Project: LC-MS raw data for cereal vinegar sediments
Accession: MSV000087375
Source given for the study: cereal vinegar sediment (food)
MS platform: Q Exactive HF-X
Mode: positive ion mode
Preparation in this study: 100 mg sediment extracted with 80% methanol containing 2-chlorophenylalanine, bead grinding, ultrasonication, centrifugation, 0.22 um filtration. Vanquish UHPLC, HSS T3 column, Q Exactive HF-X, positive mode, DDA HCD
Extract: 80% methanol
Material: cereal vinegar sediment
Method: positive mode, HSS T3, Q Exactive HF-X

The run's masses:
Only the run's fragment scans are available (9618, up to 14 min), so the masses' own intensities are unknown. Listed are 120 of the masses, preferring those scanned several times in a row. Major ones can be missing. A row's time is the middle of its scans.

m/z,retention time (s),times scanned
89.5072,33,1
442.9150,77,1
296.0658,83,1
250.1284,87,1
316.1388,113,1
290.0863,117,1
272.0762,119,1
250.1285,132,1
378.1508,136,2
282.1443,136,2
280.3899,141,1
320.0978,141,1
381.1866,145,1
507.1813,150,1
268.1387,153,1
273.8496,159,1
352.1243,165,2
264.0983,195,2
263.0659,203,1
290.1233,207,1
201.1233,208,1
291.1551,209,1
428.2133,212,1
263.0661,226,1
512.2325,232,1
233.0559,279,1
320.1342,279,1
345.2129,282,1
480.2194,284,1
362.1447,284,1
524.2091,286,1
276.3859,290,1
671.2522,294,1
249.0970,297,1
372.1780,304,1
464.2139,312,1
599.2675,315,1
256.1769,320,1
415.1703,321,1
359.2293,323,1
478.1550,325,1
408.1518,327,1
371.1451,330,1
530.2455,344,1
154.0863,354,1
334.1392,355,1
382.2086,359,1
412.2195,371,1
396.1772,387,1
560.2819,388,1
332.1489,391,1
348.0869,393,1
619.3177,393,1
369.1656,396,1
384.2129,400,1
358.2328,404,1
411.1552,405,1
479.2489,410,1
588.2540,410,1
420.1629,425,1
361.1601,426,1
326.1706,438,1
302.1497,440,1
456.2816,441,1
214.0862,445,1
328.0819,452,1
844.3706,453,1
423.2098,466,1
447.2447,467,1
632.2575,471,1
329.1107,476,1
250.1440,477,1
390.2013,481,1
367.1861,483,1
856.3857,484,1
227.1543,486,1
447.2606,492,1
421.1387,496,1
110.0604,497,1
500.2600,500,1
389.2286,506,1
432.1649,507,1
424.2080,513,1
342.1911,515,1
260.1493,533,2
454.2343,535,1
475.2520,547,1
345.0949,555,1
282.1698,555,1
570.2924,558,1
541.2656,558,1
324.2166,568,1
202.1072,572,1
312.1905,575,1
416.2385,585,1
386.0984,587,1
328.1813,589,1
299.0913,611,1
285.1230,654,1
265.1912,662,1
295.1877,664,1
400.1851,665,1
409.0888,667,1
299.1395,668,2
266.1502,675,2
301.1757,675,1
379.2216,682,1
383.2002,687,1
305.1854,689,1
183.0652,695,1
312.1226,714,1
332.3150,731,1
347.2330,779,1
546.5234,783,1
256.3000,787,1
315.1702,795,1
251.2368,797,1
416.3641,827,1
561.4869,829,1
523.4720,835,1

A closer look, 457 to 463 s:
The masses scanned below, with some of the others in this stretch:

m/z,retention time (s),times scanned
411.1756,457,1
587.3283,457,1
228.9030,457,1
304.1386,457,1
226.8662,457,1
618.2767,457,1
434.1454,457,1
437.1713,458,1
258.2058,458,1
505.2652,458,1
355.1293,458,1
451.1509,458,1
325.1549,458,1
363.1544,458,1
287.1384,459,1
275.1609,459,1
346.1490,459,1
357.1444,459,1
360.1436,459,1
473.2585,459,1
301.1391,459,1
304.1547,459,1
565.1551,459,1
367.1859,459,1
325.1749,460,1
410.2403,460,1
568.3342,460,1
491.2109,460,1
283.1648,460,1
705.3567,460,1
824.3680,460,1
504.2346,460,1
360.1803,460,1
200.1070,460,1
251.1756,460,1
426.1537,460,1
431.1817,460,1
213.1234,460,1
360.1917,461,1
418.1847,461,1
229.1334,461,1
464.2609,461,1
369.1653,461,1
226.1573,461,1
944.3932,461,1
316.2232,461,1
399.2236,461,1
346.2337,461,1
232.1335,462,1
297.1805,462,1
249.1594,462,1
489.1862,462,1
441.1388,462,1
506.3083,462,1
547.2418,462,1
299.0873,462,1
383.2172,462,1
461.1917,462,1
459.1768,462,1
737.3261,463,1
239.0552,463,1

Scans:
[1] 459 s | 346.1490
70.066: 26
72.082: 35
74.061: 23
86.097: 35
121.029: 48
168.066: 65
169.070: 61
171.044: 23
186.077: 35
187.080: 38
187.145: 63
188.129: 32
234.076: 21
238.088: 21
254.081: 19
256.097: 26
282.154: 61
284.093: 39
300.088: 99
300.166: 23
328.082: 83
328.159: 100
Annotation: Fragments with one fitting formula: 168.066 C8H10NO3+, 86.097 C5H12N+, 74.061 C3H8NO+, 72.082 C4H10N+, 70.066 C4H8N+. Possible markers: 86.097 (leucine or isoleucine immonium), 70.066 (proline immonium).

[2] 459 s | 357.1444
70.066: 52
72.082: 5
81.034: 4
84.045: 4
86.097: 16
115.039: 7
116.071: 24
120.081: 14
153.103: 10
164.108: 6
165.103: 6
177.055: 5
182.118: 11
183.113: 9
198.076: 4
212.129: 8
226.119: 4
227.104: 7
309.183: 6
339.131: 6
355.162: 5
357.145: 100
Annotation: Formula candidates: C19H21N2O5+, score 0.86. The first would be C19H20N2O5 as [M+H]+. If C19H21N2O5+: assigned product ions: 227.104 C10H15N2O4+, 198.076 C9H12NO4+, 183.113 C9H15N2O2+, 182.118 C10H16NO2+, 177.055 C10H9O3+, 165.103 C9H13N2O+, 164.108 C10H14NO+, 153.103 C8H13N2O+, 120.081 C8H10N+, 116.071 C5H10NO2+, 115.039 C5H7O3+, 86.097 C5H12N+, 84.045 C4H6NO+, 81.034 C5H5O+, 72.082 C4H10N+, 70.066 C4H8N+.

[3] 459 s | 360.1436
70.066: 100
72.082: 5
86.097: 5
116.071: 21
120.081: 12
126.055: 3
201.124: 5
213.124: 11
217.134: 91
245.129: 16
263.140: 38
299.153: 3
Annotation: Best ion formula, uncertain: C19H22NO6+. Another ion of the same compound would help confirm this.

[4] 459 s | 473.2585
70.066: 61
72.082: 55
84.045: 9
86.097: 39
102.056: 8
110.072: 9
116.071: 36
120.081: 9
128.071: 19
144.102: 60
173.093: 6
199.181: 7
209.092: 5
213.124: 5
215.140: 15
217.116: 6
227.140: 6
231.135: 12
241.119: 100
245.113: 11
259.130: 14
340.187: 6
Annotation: Likely formula C21H36N4O8 ([M+H]+, ion C21H37N4O8+).
Peak formulas, by exact mass:
340.187 = C16H26N3O5+ (C5H11NO3 lost)
259.130 = C11H19N2O5+
241.119 = C11H17N2O4+
231.135 = C10H19N2O4+
227.140 = C11H19N2O3+
215.140 = C10H19N2O3+
213.124 = C10H17N2O3+
209.092 = C10H13N2O3+
199.181 = C11H23N2O+
173.093 = C7H13N2O3+
144.102 = C7H14NO2+
128.071 = C6H10NO2+
120.081 = C8H10N+
116.071 = C5H10NO2+
110.072 = C5H8N3+
102.056 = C4H8NO2+
86.097 = C5H12N+
84.045 = C4H6NO+
72.082 = C4H10N+
70.066 = C4H8N+

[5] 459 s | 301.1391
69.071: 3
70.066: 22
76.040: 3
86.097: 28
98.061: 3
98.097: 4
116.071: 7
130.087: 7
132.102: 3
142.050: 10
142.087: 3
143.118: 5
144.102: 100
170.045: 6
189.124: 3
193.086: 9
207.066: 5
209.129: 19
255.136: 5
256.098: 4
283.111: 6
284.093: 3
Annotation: The ion is C13H21N2O6+. Another ion of the same compound would help confirm this.
Peak formulas, by exact mass:
255.136 = C12H19N2O4+ (CH2O2 lost)
209.129 = C11H17N2O2+ (C2H4O4 lost)
207.066 = C11H11O4+
193.086 = C11H13O3+ (C2H8N2O3 lost)
170.045 = C7H8NO4+ (C6H13NO2 lost)
144.102 = C7H14NO2+ (C6H7NO4 lost)
143.118 = C7H15N2O+ (C6H6O5 lost)
142.050 = C6H8NO3+ (C7H13NO3 lost)
130.087 = C6H12NO2+ (C7H9NO4 lost)
116.071 = C5H10NO2+ (C8H11NO4 lost)
86.097 = C5H12N+
70.066 = C4H8N+

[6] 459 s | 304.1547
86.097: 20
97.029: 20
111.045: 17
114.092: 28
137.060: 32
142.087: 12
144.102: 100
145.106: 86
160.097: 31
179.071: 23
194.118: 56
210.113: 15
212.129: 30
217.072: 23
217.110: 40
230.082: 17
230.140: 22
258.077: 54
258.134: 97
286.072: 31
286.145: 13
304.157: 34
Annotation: Neutral losses: H2O to 286.145. Fragments with one fitting formula: 160.097 C7H14NO3+, 144.102 C7H14NO2+, 142.087 C7H12NO2+, 114.092 C6H12NO+, 111.045 C6H7O2+, 97.029 C5H5O2+, 86.097 C5H12N+. Possible markers: 86.097 (leucine or isoleucine immonium).

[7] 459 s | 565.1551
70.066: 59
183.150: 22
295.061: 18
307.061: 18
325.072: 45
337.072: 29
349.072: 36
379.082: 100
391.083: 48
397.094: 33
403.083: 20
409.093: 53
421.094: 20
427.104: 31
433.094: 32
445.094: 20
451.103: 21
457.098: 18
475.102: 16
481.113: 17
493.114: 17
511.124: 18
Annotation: Fragments with one fitting formula: 70.066 C4H8N+. Possible markers: 70.066 (proline immonium).

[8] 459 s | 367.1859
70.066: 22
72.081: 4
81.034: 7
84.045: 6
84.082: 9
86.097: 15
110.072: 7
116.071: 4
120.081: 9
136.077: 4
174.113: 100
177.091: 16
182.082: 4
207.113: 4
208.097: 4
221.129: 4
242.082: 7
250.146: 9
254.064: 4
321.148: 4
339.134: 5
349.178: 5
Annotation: Likely formula C18H26N2O6 ([M+H]+, ion C18H27N2O6+).
Peak formulas, by exact mass:
349.178 = C18H25N2O5+ (H2O lost)
208.097 = C11H14NO3+ (C7H13NO3 lost)
207.113 = C11H15N2O2+ (C7H12O4 lost)
177.091 = C11H13O2+ (C7H14N2O4 lost)
174.113 = C8H16NO3+ (C10H11NO3 lost)
120.081 = C8H10N+
86.097 = C5H12N+
84.082 = C5H10N+
84.045 = C4H6NO+
81.034 = C5H5O+
72.081 = C4H10N+
70.066 = C4H8N+
Chance of each structure for C18H26N2O6 [M+H]+:
CCOC(=O)c1c(C)[nH]c(C(=O)OCC(=O)N2CC(C)OC(C)C2)c1C (0.29)
something else (0.71)

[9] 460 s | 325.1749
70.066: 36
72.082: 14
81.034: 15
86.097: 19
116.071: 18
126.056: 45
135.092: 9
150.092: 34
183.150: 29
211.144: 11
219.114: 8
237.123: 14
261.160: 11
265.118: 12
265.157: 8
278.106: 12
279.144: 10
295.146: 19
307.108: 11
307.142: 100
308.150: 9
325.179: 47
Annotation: Reads as metal adduct ion.

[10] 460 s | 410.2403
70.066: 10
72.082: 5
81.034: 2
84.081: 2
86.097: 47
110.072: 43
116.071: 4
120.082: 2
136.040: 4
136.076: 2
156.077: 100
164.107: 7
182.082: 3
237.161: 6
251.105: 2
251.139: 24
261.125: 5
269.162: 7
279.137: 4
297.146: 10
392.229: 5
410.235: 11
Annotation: Formula candidates: C19H32N5O5+, score 0.52. The first would be C19H31N5O5 as [M+H]+. If C19H32N5O5+: peaks explained: 297.146 C14H21N2O5+, 269.162 C12H21N4O3+, 261.125 C14H17N2O3+, 237.161 C13H21N2O2+, 164.107 C10H14NO+, 156.077 C6H10N3O2+, 110.072 C5H8N3+, 86.097 C5H12N+, 72.082 C4H10N+, 70.066 C4H8N+.

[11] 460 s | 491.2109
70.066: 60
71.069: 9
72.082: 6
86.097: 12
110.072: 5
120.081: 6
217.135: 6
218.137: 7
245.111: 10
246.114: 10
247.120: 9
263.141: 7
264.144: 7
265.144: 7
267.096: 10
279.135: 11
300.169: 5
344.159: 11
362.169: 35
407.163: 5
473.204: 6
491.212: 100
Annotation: Neutral losses: C5H7NO3 to 362.169. Fragments with one fitting formula: 120.081 C8H10N+, 110.072 C5H8N3+, 86.097 C5H12N+, 72.082 C4H10N+, 70.066 C4H8N+. Possible markers: 86.097 (leucine or isoleucine immonium), 70.066 (proline immonium).

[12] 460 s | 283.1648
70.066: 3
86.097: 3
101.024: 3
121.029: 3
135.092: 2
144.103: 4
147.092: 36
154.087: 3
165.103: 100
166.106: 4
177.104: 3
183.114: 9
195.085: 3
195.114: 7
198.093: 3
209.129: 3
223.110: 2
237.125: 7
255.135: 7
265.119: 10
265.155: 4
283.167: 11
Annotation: Best ion formula, uncertain: C14H23N2O4+.
Peak formulas, by exact mass:
283.167 = C14H23N2O4+ (precursor)
255.135 = C12H19N2O4+ (C2H4 lost)
237.125 = C12H17N2O3+ (C2H6O lost)
195.114 = C10H15N2O2+ (C4H8O2 lost)
183.114 = C9H15N2O2+ (C5H8O2 lost)
165.103 = C9H13N2O+ (C5H10O3 lost)
147.092 = C9H11N2+ (C5H12O4 lost)
144.103 = C7H14NO2+ (C7H9NO2 lost)

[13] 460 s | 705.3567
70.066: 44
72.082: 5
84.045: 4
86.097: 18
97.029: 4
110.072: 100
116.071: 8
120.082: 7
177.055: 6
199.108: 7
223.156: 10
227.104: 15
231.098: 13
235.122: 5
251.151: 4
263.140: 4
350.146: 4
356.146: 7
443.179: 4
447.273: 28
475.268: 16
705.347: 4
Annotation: Fragments with one fitting formula: 120.082 C8H10N+, 116.071 C5H10NO2+, 110.072 C5H8N3+, 86.097 C5H12N+, 70.066 C4H8N+. Possible markers: 110.072 (histidine immonium), 86.097 (leucine or isoleucine immonium), 70.066 (proline immonium).

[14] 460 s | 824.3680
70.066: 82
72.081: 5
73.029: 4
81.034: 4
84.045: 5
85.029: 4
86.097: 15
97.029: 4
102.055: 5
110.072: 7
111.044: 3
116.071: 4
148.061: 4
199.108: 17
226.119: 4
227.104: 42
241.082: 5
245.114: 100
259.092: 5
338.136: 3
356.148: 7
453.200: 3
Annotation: Fragments with one fitting formula: 110.072 C5H8N3+, 102.055 C4H8NO2+, 86.097 C5H12N+, 84.045 C4H6NO+, 70.066 C4H8N+. Possible markers: 70.066 (proline immonium).

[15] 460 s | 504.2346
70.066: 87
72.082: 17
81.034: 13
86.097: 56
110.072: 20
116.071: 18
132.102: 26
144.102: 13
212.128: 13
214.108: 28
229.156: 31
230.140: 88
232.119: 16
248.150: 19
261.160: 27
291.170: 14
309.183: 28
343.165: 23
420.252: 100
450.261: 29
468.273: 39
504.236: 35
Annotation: Best ion formula, uncertain: C25H34N3O8+. Another ion of the same compound would help confirm this.
Peak formulas, by exact mass:
504.236 = C25H34N3O8+ (precursor)
420.252 = C22H34N3O5+ (C3O3 lost)
343.165 = C16H25NO7+•
309.183 = C16H25N2O4+ (C9H9NO4 lost)
248.150 = C11H22NO5+
232.119 = C10H18NO5+
230.140 = C11H20NO4+
229.156 = C11H21N2O3+
214.108 = C10H16NO4+
212.128 = C11H18NO3+
144.102 = C7H14NO2+
132.102 = C6H14NO2+
116.071 = C5H10NO2+
110.072 = C5H8N3+
86.097 = C5H12N+
81.034 = C5H5O+
72.082 = C4H10N+
70.066 = C4H8N+

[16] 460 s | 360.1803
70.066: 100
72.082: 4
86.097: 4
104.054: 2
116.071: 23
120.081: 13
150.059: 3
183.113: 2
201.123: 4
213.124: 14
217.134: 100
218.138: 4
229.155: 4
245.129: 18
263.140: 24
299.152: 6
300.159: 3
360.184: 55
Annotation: Best ion formula, uncertain: C20H26NO5+. The call may need more than this one scan.

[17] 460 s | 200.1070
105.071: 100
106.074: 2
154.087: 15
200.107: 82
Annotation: Best ion formula, uncertain: C13H14NO+.
Peak formulas, by exact mass:
200.107 = C13H14NO+ (precursor)
105.071 = C8H9+ (C5H5NO lost)

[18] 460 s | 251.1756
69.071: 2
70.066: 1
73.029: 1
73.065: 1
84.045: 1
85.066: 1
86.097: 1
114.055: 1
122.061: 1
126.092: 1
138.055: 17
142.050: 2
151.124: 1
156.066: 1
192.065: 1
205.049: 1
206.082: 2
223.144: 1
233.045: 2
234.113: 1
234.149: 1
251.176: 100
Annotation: Best ion formula, uncertain: C14H23N2O2+.
Peak formulas, by exact mass:
251.176 = C14H23N2O2+ (precursor)
151.124 = C9H15N2+ (C5H8O2 lost)
138.055 = C7H8NO2+ (C7H15N lost)
126.092 = C7H12NO+ (C7H11NO lost)
122.061 = C7H8NO+ (C7H15NO lost)
86.097 = C5H12N+ (C9H11NO2 lost)
85.066 = C5H9O+ (C9H14N2O lost)
73.065 = C4H9O+ (C10H14N2O lost)
73.029 = C3H5O2+ (C11H18N2 lost)
70.066 = C4H8N+ (C10H15NO2 lost)
69.071 = C5H9+ (C9H14N2O2 lost)

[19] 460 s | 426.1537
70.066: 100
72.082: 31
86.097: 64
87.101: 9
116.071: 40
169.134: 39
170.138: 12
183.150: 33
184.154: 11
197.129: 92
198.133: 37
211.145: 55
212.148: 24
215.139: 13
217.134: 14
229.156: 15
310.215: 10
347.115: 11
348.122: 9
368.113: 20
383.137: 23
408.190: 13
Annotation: Formula candidates: C15H28N3O9S+, score 0.55. If C15H28N3O9S+: fragment formulas: 368.113 C12H22N3O8S+, 229.156 C11H21N2O3+, 217.134 C13H17N2O+, 215.139 C10H19N2O3+, 211.145 C11H19N2O2+, 197.129 C10H17N2O2+, 183.150 C10H19N2O+, 169.134 C9H17N2O+, 116.071 C5H10NO2+, 86.097 C5H12N+, 72.082 C4H10N+, 70.066 C4H8N+.

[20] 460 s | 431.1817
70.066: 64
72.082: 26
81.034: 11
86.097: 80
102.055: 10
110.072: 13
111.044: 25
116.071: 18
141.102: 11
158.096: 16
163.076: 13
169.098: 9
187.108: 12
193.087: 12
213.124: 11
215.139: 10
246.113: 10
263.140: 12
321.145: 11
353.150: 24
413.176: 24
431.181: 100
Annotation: Formula candidates: C22H27N2O7+, score 0.21. Fragments with one fitting formula: 169.098 C8H13N2O2+, 116.071 C5H10NO2+, 111.044 C6H7O2+, 102.055 C4H8NO2+, 86.097 C5H12N+, 81.034 C5H5O+, 72.082 C4H10N+, 70.066 C4H8N+. Possible markers: 86.097 (leucine or isoleucine immonium), 70.066 (proline immonium).

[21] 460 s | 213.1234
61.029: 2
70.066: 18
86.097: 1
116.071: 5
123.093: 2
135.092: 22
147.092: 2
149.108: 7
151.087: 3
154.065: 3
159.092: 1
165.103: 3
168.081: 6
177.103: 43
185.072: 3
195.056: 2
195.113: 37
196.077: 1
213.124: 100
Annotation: The ion is C10H17N2O3+. Class: Diazines. May be an in-source fragment.
Peak formulas, by exact mass:
213.124 = C10H17N2O3+ (precursor)
195.113 = C10H15N2O2+ (H2O lost)
177.103 = C10H13N2O+ (2 H2O lost)
165.103 = C9H13N2O+ (CH4O2 lost)
151.087 = C8H11N2O+ (C2H6O2 lost)
149.108 = C9H13N2+ (CH2O2 + H2O lost)
135.092 = C8H11N2+ (C2H6O3 lost)
116.071 = C5H10NO2+ (C5H7NO lost)
70.066 = C4H8N+ (C6H9NO3 lost)

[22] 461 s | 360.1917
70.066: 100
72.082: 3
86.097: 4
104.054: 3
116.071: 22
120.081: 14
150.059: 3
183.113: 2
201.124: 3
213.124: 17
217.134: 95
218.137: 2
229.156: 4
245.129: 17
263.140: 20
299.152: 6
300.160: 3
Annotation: Formula candidates: C19H26N3O4+, score 0.76. The first would be C19H25N3O4 as [M+H]+. If C19H26N3O4+: assigned ions: 263.140 C14H19N2O3+, 245.129 C14H17N2O2+, 217.134 C13H17N2O+, 213.124 C10H17N2O3+, 120.081 C8H10N+, 116.071 C5H10NO2+, 86.097 C5H12N+, 70.066 C4H8N+.

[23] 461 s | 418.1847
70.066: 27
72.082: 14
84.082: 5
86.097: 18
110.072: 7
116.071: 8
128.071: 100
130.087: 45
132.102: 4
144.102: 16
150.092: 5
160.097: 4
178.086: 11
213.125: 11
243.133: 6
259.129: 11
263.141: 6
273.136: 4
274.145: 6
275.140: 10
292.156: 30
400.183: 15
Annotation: Fragments with one fitting formula: 144.102 C7H14NO2+, 130.087 C6H12NO2+, 128.071 C6H10NO2+, 116.071 C5H10NO2+, 110.072 C5H8N3+, 86.097 C5H12N+, 84.082 C5H10N+, 72.082 C4H10N+, 70.066 C4H8N+. Possible markers: 86.097 (leucine or isoleucine immonium), 70.066 (proline immonium).

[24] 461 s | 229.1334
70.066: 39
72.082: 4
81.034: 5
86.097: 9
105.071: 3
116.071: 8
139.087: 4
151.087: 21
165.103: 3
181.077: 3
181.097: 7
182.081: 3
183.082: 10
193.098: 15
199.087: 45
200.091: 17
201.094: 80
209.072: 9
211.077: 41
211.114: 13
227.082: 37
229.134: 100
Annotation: Best ion formula, uncertain: C14H17N2O+. The call may need more than this one scan.

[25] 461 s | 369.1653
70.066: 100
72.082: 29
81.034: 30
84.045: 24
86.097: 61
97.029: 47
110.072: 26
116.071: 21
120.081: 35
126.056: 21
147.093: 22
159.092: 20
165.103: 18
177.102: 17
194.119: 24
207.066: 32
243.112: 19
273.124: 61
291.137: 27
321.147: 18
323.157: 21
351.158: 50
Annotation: Best ion formula, uncertain: C17H25N2O7+. Another ion of the same compound would help confirm this.
Peak formulas, by exact mass:
351.158 = C17H23N2O6+ (H2O lost)
321.147 = C16H21N2O5+ (CH4O2 lost)
273.124 = C15H17N2O3+
243.112 = C11H17NO5+•
207.066 = C11H11O4+ (C6H14N2O3 lost)
194.119 = C11H16NO2+ (C6H9NO5 lost)
165.103 = C9H13N2O+
159.092 = C10H11N2+
147.093 = C9H11N2+
126.056 = C6H8NO2+
120.081 = C8H10N+
116.071 = C5H10NO2+
97.029 = C5H5O2+
86.097 = C5H12N+
84.045 = C4H6NO+
81.034 = C5H5O+
72.082 = C4H10N+
70.066 = C4H8N+

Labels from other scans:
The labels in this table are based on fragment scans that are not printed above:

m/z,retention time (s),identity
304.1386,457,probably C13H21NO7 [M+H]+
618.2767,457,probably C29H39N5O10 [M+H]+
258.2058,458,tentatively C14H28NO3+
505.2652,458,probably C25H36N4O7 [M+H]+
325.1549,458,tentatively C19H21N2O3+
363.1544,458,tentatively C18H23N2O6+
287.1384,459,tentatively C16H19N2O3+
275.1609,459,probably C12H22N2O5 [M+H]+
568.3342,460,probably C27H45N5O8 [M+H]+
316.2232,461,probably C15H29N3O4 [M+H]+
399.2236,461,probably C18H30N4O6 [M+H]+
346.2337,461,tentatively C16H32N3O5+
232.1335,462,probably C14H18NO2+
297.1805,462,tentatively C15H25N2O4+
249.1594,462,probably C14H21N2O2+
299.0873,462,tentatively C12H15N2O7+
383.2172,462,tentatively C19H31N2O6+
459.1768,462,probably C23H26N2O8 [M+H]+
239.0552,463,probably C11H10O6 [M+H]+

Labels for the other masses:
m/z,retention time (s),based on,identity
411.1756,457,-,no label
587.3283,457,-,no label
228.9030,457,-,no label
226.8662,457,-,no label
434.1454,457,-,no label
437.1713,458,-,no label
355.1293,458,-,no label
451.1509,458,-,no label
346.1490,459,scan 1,no label
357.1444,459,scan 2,no label
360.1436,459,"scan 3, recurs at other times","tentatively C19H22NO6+ (perhaps background, or a peak's tail)"
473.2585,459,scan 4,probably C21H36N4O8 [M+H]+
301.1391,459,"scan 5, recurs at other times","probably C13H21N2O6+ (perhaps background, or a peak's tail)"
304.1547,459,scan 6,no label
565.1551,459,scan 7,no label
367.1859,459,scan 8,probably C18H26N2O6 [M+H]+
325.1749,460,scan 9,probably a metal adduct ion
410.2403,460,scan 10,no label
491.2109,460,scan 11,no label
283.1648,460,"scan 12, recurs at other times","tentatively C14H23N2O4+ (perhaps background, or a peak's tail)"
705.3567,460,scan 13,no label
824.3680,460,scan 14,no label
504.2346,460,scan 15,tentatively C25H34N3O8+
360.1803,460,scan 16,tentatively C20H26NO5+
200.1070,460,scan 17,tentatively C13H14NO+
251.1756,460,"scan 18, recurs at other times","tentatively C14H23N2O2+ (perhaps background, or a peak's tail)"
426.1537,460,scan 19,no label
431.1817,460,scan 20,no label
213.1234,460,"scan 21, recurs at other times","C10H17N2O3+ (perhaps background, or a peak's tail)"
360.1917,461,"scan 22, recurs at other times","no label (perhaps background, or a peak's tail)"
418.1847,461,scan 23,no label
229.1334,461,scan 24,tentatively C14H17N2O+
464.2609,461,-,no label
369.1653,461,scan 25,tentatively C17H25N2O7+
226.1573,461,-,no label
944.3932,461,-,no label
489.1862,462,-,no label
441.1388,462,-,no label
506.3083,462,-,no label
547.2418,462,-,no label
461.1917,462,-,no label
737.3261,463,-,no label